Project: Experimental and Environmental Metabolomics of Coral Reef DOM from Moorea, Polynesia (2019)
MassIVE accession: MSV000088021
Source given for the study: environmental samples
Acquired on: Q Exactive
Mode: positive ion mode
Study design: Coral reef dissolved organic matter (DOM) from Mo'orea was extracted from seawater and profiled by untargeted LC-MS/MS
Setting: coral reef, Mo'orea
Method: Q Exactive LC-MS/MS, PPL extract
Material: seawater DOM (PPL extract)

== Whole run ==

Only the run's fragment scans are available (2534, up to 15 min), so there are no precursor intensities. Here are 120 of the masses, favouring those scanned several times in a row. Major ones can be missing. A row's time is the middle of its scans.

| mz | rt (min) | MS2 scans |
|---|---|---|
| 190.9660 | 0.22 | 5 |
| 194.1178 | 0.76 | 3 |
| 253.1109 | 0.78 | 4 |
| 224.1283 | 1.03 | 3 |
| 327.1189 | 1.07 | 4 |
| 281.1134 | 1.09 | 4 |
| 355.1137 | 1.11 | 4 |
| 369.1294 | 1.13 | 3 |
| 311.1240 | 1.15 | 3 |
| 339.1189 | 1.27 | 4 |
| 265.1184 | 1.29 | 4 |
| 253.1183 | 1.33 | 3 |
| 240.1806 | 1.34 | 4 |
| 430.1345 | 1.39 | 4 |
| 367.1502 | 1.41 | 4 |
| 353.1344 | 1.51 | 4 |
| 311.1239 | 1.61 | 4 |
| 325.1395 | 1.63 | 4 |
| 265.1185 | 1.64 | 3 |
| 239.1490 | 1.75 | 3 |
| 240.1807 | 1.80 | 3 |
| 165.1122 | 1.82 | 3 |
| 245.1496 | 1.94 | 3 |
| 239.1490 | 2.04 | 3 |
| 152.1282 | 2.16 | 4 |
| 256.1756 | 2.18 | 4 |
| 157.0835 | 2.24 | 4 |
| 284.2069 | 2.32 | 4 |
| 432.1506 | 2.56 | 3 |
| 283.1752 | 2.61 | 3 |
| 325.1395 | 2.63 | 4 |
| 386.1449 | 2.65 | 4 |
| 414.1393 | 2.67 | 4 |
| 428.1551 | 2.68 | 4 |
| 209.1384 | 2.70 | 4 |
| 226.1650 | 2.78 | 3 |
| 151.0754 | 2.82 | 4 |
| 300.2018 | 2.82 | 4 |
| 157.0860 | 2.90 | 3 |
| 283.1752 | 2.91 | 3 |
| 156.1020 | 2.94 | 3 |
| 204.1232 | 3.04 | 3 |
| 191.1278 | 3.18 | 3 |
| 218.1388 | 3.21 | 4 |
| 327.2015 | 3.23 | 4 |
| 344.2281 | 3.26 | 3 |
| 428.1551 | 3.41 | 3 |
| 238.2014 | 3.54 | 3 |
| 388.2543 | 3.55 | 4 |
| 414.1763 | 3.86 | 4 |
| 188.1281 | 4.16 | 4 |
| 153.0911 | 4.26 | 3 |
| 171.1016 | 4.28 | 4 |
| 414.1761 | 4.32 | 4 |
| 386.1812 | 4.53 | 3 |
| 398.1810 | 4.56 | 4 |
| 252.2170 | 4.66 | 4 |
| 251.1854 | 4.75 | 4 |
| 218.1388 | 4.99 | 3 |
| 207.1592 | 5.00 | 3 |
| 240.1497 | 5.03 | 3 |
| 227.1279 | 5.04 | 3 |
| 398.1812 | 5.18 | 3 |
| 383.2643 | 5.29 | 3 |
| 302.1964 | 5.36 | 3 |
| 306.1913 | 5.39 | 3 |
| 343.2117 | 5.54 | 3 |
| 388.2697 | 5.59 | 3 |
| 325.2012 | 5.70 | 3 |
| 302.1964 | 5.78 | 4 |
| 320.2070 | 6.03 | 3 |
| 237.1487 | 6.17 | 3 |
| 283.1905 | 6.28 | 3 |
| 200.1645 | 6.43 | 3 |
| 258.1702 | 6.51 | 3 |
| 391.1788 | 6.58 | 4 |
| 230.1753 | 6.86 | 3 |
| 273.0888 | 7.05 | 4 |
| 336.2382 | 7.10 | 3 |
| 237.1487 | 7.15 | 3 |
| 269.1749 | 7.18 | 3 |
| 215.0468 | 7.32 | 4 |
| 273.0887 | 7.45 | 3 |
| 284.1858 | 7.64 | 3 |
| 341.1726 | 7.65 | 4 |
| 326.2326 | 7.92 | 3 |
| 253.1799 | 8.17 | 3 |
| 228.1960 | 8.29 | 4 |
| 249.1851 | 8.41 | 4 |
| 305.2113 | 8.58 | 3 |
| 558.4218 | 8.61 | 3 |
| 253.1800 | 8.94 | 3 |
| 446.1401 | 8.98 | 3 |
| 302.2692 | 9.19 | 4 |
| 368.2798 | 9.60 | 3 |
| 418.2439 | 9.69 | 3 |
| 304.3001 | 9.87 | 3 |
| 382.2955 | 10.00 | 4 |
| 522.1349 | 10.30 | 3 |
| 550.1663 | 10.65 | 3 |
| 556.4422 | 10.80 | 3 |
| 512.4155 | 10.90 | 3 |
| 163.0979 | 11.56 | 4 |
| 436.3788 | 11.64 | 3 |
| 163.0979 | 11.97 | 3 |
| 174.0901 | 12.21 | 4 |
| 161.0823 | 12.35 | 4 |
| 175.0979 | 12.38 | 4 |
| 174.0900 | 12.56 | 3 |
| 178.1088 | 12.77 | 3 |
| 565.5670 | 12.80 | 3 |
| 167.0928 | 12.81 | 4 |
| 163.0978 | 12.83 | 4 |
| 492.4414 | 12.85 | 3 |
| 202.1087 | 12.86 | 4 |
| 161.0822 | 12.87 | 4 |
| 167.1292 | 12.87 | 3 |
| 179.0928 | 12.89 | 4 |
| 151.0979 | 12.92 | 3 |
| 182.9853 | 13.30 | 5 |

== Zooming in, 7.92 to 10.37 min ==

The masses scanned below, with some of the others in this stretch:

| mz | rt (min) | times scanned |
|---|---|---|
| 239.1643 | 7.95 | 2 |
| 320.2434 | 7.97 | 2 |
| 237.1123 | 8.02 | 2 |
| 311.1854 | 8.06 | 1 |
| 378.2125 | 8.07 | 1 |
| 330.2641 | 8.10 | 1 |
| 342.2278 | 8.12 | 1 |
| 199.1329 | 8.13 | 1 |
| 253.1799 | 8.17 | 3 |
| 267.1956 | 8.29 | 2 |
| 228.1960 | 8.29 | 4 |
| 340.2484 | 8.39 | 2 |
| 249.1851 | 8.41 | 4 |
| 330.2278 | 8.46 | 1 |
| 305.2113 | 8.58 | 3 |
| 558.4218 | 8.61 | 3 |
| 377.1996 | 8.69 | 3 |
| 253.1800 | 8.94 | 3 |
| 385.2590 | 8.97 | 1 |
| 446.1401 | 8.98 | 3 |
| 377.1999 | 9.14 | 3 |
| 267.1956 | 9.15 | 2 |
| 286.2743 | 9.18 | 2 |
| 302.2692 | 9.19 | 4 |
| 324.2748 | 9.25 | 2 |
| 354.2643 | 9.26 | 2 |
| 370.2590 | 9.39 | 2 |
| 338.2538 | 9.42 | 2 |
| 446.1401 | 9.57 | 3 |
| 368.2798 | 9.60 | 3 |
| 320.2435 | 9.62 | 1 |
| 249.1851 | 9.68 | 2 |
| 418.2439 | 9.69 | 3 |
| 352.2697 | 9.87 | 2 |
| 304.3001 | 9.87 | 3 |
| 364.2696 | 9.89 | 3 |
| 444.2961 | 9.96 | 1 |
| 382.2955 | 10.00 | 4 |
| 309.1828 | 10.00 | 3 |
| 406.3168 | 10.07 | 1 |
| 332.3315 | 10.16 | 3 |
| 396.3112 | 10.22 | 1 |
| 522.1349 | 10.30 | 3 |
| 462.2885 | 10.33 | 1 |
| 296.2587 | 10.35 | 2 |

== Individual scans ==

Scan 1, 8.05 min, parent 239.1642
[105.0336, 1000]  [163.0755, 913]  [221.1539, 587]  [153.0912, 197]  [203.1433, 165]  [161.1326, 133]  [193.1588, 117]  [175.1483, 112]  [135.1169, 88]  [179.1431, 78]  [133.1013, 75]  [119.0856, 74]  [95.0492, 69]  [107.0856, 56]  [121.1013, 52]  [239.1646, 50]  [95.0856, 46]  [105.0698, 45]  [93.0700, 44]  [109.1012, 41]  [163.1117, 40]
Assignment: C14H23O3+; most likely C14H22O3 as [M+H]+. No structure assigned. (p = 0.74).
Peak formulas, by exact mass: 93.0700: C7H9+ | 95.0492: C6H7O+ | 95.0856: C7H11+ | 105.0336: C7H5O+ | 105.0698: C8H9+ | 107.0856: C8H11+ | 109.1012: C8H13+ | 119.0856: C9H11+ | 121.1013: C9H13+ | 133.1013: C10H13+ | 135.1169: C10H15+ | 153.0912: C9H13O2+ | 161.1326: C12H17+ | 163.1117: C11H15O+ | 175.1483: C13H19+ | 179.1431: C12H19O+ | 193.1588: C13H21O+ | 203.1433: C14H19O+ | 221.1539: C14H21O2+ | 239.1646: C14H23O3+ (precursor)

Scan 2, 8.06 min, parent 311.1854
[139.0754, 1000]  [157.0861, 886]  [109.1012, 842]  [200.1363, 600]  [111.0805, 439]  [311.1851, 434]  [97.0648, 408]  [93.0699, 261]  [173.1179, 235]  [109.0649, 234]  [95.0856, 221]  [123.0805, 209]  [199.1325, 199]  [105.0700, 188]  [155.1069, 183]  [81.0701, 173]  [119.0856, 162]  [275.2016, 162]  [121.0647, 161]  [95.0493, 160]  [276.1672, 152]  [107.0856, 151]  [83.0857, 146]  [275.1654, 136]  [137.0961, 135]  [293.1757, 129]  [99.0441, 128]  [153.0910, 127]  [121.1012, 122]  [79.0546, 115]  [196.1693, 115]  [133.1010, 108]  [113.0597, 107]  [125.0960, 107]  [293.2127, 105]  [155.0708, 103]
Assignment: Composition C17H27O5+; not identified further. (p = 0.99).
Peak formulas, by exact mass: 79.0546: C6H7+ | 81.0701: C6H9+ | 83.0857: C6H11+ | 93.0699: C7H9+ | 95.0493: C6H7O+ | 95.0856: C7H11+ | 97.0648: C6H9O+ | 99.0441: C5H7O2+ | 105.0700: C8H9+ | 107.0856: C8H11+ | 109.0649: C7H9O+ | 109.1012: C8H13+ | 111.0805: C7H11O+ | 113.0597: C6H9O2+ | 119.0856: C9H11+ | 121.0647: C8H9O+ | 121.1012: C9H13+ | 123.0805: C8H11O+ | 125.0960: C8H13O+ | 133.1010: C10H13+ | 137.0961: C9H13O+ | 139.0754: C8H11O2+ | 153.0910: C9H13O2+ | 155.0708: C8H11O3+ | 155.1069: C9H15O2+ | 157.0861: C8H13O3+ | 173.1179: C9H17O3+ | 199.1325: C11H19O3+ | 275.1654: C17H23O3+ | 293.1757: C17H25O4+ | 311.1851: C17H27O5+ (precursor)

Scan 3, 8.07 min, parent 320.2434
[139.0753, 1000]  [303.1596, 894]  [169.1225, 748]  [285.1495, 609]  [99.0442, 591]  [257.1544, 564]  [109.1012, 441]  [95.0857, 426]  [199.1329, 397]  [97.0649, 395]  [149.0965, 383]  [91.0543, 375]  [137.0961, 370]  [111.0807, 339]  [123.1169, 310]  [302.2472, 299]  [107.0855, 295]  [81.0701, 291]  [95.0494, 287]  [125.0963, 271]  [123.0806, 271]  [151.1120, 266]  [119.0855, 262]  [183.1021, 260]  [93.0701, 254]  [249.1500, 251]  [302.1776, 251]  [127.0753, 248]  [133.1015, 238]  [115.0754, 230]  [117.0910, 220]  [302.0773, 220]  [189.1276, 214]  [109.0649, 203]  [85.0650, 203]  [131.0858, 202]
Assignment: Composition C16H34NO5+; not identified further. This ion alone may not settle the call. (p = 0.92).
Peak formulas, by exact mass: 81.0701: C6H9+ | 85.0650: C5H9O+ | 91.0543: C7H7+ | 93.0701: C7H9+ | 95.0494: C6H7O+ | 95.0857: C7H11+ | 97.0649: C6H9O+ | 99.0442: C5H7O2+ | 107.0855: C8H11+ | 109.0649: C7H9O+ | 109.1012: C8H13+ | 111.0807: C7H11O+ | 115.0754: C6H11O2+ | 117.0910: C6H13O2+ | 119.0855: C9H11+ | 123.0806: C8H11O+ | 123.1169: C9H15+ | 125.0963: C8H13O+ | 127.0753: C7H11O2+ | 131.0858: C10H11+ | 133.1015: C10H13+ | 137.0961: C9H13O+ | 139.0753: C8H11O2+ | 149.0965: C10H13O+ | 151.1120: C10H15O+ | 169.1225: C10H17O2+ | 189.1276: C13H17O+

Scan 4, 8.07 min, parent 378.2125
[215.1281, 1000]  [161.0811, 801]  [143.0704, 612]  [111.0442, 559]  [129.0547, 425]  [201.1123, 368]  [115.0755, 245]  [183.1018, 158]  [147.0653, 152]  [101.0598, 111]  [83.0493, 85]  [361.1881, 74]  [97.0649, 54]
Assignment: C17H32NO8+; most likely C17H28O8 as [M+NH4]+. No structure assigned. (p = 1.00).
Peak formulas, by exact mass: 83.0493: C5H7O+ | 97.0649: C6H9O+ | 101.0598: C5H9O2+ | 111.0442: C6H7O2+ | 115.0755: C6H11O2+ | 129.0547: C6H9O3+ | 143.0704: C7H11O3+ | 147.0653: C6H11O4+ | 161.0811: C7H13O4+ | 183.1018: C10H15O3+ | 201.1123: C10H17O4+ | 215.1281: C11H19O4+
Candidates for C17H28O8 [M+NH4]+, with the chance of each: 0.07 COC(=O)CCCCC(=O)OCCCCOC(=O)CCCCC(=O)O (in silico) | 0.04 O=C(O)CCCCCC(=O)OCCCCOC(=O)CCCCC(=O)O (in silico) | 0.89 something else

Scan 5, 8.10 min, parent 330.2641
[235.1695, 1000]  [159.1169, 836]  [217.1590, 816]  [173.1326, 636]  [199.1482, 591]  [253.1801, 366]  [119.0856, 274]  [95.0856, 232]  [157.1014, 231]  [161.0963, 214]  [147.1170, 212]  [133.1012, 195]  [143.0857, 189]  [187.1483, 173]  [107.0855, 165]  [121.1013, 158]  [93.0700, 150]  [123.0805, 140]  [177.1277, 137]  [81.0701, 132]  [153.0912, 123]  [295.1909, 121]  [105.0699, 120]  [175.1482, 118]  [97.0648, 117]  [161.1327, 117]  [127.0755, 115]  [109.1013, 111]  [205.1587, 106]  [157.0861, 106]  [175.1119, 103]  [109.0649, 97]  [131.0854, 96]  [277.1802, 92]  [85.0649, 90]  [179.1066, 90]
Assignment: C18H36NO4+; most likely C18H32O4 as [M+NH4]+. No structure assigned. (p = 0.90).
Peak formulas, by exact mass: 81.0701: C6H9+ | 85.0649: C5H9O+ | 93.0700: C7H9+ | 95.0856: C7H11+ | 97.0648: C6H9O+ | 105.0699: C8H9+ | 107.0855: C8H11+ | 109.0649: C7H9O+ | 109.1013: C8H13+ | 119.0856: C9H11+ | 121.1013: C9H13+ | 123.0805: C8H11O+ | 127.0755: C7H11O2+ | 131.0854: C10H11+ | 133.1012: C10H13+ | 143.0857: C11H11+ | 147.1170: C11H15+ | 153.0912: C9H13O2+ | 157.0861: C8H13O3+ | 157.1014: C12H13+ | 159.1169: C12H15+ | 161.0963: C11H13O+ | 161.1327: C12H17+ | 173.1326: C13H17+ | 175.1119: C12H15O+ | 175.1482: C13H19+ | 177.1277: C12H17O+ | 179.1066: C11H15O2+ | 199.1482: C15H19+ | 217.1590: C15H21O+ | 235.1695: C15H23O2+ | 253.1801: C15H25O3+

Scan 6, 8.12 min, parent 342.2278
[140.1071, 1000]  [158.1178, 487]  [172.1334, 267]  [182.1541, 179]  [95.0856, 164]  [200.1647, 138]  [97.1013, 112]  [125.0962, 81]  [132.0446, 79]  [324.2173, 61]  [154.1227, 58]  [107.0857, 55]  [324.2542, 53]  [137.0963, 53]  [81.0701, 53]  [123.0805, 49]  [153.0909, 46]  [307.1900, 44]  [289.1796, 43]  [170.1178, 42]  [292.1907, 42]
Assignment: Composition C18H32NO5+; not identified further. (p = 1.00).
Peak formulas, by exact mass: 81.0701: C6H9+ | 95.0856: C7H11+ | 97.1013: C7H13+ | 107.0857: C8H11+ | 123.0805: C8H11O+ | 125.0962: C8H13O+ | 132.0446: C8H6NO+ | 137.0963: C9H13O+ | 140.1071: C8H14NO+ | 153.0909: C9H13O2+ | 154.1227: C9H16NO+ | 158.1178: C8H16NO2+ | 170.1178: C9H16NO2+ | 172.1334: C9H18NO2+ | 182.1541: C11H20NO+ | 200.1647: C11H22NO2+ | 289.1796: C18H25O3+ | 292.1907: C17H26NO3+ | 307.1900: C18H27O4+ | 324.2173: C18H30NO4+

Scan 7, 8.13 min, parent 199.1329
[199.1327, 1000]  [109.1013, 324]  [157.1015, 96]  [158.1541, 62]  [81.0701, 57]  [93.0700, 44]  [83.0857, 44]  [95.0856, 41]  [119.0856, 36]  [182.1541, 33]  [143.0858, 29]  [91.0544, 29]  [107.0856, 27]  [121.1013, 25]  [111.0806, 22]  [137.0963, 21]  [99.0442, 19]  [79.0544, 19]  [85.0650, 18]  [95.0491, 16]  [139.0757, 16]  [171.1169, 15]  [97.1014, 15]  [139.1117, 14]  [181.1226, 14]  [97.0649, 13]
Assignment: Composition C11H19O3+; not identified further. (p = 1.00).
Peak formulas, by exact mass: 79.0544: C6H7+ | 81.0701: C6H9+ | 83.0857: C6H11+ | 85.0650: C5H9O+ | 91.0544: C7H7+ | 93.0700: C7H9+ | 95.0491: C6H7O+ | 95.0856: C7H11+ | 97.0649: C6H9O+ | 97.1014: C7H13+ | 99.0442: C5H7O2+ | 107.0856: C8H11+ | 109.1013: C8H13+ | 111.0806: C7H11O+ | 119.0856: C9H11+ | 121.1013: C9H13+ | 137.0963: C9H13O+ | 139.0757: C8H11O2+ | 139.1117: C9H15O+ | 181.1226: C11H17O2+ | 199.1327: C11H19O3+ (precursor)

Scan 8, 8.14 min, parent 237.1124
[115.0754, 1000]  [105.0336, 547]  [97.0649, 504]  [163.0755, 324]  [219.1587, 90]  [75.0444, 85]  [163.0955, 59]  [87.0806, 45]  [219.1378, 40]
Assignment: C13H17O4+; most likely C13H16O4 as [M+H]+. No structure assigned. (p = 0.95).
Peak formulas, by exact mass: 75.0444: C3H7O2+ | 87.0806: C5H11O+ | 97.0649: C6H9O+ | 105.0336: C7H5O+ | 115.0754: C6H11O2+ | 163.0755: C10H11O2+

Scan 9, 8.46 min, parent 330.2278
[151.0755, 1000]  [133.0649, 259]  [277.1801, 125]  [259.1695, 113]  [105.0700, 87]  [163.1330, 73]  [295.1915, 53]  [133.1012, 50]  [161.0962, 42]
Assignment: C17H32NO5+; most likely C17H28O5 as [M+NH4]+. No structure assigned. (p = 0.85).
Peak formulas, by exact mass: 105.0700: C8H9+ | 133.0649: C9H9O+ | 133.1012: C10H13+ | 151.0755: C9H11O2+ | 161.0962: C11H13O+ | 163.1330: C8H19O3+ | 259.1695: C17H23O2+ | 277.1801: C17H25O3+ | 295.1915: C17H27O4+

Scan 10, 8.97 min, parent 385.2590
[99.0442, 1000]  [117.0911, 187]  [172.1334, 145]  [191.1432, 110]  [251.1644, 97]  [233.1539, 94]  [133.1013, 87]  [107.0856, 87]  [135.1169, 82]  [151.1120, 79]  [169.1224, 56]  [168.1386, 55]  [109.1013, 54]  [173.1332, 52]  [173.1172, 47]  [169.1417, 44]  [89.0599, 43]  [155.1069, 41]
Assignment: Best ion formula, uncertain: C21H37O6+. This ion alone may not settle the call. (p = 0.74).
Peak formulas, by exact mass: 99.0442: C5H7O2+ | 107.0856: C8H11+ | 109.1013: C8H13+ | 117.0911: C6H13O2+ | 133.1013: C10H13+ | 135.1169: C10H15+ | 151.1120: C10H15O+ | 155.1069: C9H15O2+ | 169.1224: C10H17O2+ | 173.1172: C9H17O3+ | 173.1332: C13H17+ | 191.1432: C13H19O+ | 251.1644: C15H23O3+

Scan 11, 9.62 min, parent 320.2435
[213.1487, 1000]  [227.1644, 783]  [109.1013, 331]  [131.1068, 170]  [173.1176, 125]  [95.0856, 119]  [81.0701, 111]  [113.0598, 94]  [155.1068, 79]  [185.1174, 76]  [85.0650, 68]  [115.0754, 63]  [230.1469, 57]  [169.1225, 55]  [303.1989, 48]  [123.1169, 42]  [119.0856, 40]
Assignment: Best ion formula, uncertain: C16H34NO5+. This ion alone may not settle the call. (p = 0.78).
Peak formulas, by exact mass: 81.0701: C6H9+ | 85.0650: C5H9O+ | 95.0856: C7H11+ | 109.1013: C8H13+ | 113.0598: C6H9O2+ | 115.0754: C6H11O2+ | 119.0856: C9H11+ | 123.1169: C9H15+ | 131.1068: C7H15O2+ | 155.1068: C9H15O2+ | 169.1225: C10H17O2+ | 173.1176: C9H17O3+ | 227.1644: C13H23O3+

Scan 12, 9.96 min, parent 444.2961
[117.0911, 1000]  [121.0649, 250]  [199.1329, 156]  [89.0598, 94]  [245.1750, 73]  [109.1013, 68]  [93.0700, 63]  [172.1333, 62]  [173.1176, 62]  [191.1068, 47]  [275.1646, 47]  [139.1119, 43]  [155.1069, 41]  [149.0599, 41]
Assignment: Best ion formula, uncertain: C23H42NO7+. This ion alone may not settle the call. (p = 0.86).
Peak formulas, by exact mass: 89.0598: C4H9O2+ | 93.0700: C7H9+ | 109.1013: C8H13+ | 117.0911: C6H13O2+ | 121.0649: C8H9O+ | 139.1119: C9H15O+ | 149.0599: C9H9O2+ | 155.1069: C9H15O2+ | 172.1333: C9H18NO2+ | 173.1176: C9H17O3+ | 191.1068: C12H15O2+ | 199.1329: C11H19O3+ | 245.1750: C13H25O4+

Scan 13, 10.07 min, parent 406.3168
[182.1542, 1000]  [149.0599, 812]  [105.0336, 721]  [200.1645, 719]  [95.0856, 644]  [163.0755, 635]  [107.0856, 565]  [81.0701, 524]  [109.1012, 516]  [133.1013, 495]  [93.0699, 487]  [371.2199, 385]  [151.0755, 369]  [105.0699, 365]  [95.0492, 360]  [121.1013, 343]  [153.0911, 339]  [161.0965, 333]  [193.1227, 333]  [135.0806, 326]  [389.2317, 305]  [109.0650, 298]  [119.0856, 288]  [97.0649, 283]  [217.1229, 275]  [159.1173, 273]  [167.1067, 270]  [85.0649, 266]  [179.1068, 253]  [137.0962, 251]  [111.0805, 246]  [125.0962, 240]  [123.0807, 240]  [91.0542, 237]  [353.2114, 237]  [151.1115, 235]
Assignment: Best ion formula, uncertain: C21H44NO6+. This ion alone may not settle the call. (p = 0.58).
Peak formulas, by exact mass: 81.0701: C6H9+ | 85.0649: C5H9O+ | 91.0542: C7H7+ | 93.0699: C7H9+ | 95.0492: C6H7O+ | 95.0856: C7H11+ | 97.0649: C6H9O+ | 105.0336: C7H5O+ | 105.0699: C8H9+ | 107.0856: C8H11+ | 109.0650: C7H9O+ | 109.1012: C8H13+ | 111.0805: C7H11O+ | 119.0856: C9H11+ | 121.1013: C9H13+ | 123.0807: C8H11O+ | 125.0962: C8H13O+ | 133.1013: C10H13+ | 135.0806: C9H11O+ | 137.0962: C9H13O+ | 149.0599: C9H9O2+ | 151.0755: C9H11O2+ | 151.1115: C10H15O+ | 153.0911: C9H13O2+ | 159.1173: C12H15+ | 161.0965: C11H13O+ | 163.0755: C10H11O2+ | 167.1067: C10H15O2+ | 179.1068: C11H15O2+ | 182.1542: C11H20NO+ | 193.1227: C12H17O2+ | 200.1645: C11H22NO2+ | 217.1229: C14H17O2+

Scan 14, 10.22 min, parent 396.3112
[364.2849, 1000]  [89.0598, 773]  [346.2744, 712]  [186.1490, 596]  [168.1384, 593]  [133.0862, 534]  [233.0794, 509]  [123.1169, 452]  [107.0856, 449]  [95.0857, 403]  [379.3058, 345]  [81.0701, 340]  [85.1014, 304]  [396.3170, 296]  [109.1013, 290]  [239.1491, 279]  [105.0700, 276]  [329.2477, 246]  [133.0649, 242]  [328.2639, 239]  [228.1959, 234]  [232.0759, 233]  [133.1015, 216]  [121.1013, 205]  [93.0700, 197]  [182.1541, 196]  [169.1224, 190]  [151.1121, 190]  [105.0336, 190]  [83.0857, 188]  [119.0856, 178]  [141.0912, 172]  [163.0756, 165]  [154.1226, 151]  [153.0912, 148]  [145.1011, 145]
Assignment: Best ion formula, uncertain: C23H42NO4+. (p = 0.72).
Peak formulas, by exact mass: 81.0701: C6H9+ | 83.0857: C6H11+ | 85.1014: C6H13+ | 93.0700: C7H9+ | 95.0857: C7H11+ | 105.0336: C7H5O+ | 105.0700: C8H9+ | 107.0856: C8H11+ | 109.1013: C8H13+ | 119.0856: C9H11+ | 121.1013: C9H13+ | 123.1169: C9H15+ | 133.0649: C9H9O+ | 133.1015: C10H13+ | 141.0912: C8H13O2+ | 145.1011: C11H13+ | 151.1121: C10H15O+ | 153.0912: C9H13O2+ | 154.1226: C9H16NO+ | 163.0756: C10H11O2+ | 168.1384: C10H18NO+ | 169.1224: C10H17O2+ | 182.1541: C11H20NO+ | 186.1490: C10H20NO2+ | 228.1959: C13H26NO2+ | 328.2639: C22H34NO+ | 329.2477: C22H33O2+ | 346.2744: C22H36NO2+ | 364.2849: C22H38NO3+

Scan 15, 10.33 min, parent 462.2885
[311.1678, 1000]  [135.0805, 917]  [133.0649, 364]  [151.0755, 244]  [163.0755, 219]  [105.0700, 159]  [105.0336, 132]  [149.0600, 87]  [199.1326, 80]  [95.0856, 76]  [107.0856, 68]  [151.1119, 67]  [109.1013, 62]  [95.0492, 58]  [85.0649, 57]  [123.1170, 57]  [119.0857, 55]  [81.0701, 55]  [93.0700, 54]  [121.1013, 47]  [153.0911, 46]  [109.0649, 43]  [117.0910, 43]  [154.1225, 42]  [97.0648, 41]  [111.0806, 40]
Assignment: By mass alone: 151.1119 C10H15O+, 151.0755 C9H11O2+, 135.0805 C9H11O+, 123.1170 C9H15+, 119.0857 C9H11+, 109.1013 C8H13+, 107.0856 C8H11+, 105.0700 C8H9+, 95.0856 C7H11+, 95.0492 C6H7O+, 93.0700 C7H9+, 85.0649 C5H9O+, 81.0701 C6H9+. Candidate ion formulas, none certain: C23H44NO6S+, score 0.33. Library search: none.

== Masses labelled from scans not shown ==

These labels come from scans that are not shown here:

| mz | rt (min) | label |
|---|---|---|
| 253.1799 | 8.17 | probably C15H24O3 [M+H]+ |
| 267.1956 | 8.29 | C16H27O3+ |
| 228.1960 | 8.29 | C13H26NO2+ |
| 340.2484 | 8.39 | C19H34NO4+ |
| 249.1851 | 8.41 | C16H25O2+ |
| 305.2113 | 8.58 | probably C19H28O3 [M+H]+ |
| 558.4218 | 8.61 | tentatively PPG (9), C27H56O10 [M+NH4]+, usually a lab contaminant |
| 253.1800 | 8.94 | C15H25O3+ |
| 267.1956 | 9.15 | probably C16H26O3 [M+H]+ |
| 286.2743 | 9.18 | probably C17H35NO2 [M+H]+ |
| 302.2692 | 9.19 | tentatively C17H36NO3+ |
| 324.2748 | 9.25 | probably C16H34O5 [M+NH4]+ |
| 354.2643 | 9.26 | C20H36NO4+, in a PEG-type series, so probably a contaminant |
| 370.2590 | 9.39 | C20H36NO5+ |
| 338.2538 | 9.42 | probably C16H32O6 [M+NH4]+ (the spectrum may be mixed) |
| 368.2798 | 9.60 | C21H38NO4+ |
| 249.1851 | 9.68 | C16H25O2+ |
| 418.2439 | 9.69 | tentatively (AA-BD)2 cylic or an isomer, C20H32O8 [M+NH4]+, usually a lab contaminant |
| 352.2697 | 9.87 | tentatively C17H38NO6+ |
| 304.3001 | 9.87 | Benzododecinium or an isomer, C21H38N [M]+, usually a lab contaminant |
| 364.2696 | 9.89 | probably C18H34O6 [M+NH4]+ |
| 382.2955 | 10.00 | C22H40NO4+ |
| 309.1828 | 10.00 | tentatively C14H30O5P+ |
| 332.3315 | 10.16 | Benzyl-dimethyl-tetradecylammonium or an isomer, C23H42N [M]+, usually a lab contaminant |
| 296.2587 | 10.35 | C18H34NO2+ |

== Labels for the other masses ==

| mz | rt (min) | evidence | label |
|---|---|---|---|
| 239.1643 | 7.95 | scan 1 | probably C14H22O3 [M+H]+ |
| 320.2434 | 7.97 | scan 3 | probably C16H34NO5+ |
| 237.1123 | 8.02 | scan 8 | probably C13H16O4 [M+H]+ |
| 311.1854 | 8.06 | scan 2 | C17H27O5+ |
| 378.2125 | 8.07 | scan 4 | probably C17H28O8 [M+NH4]+ |
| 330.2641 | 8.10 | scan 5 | probably C18H32O4 [M+NH4]+ |
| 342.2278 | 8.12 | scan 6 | C18H32NO5+ |
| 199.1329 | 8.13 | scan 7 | C11H19O3+ |
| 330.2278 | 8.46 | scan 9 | probably C17H28O5 [M+NH4]+ |
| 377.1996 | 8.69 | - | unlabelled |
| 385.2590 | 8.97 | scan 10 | tentatively C21H37O6+ |
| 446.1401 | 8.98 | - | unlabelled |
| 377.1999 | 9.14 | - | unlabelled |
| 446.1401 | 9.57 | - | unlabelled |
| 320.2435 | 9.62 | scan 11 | tentatively C16H34NO5+ |
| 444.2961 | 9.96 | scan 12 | tentatively C23H42NO7+ |
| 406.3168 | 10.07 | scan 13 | tentatively C21H44NO6+ |
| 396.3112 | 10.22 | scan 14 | tentatively C23H42NO4+ |
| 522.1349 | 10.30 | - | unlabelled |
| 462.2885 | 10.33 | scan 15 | unlabelled |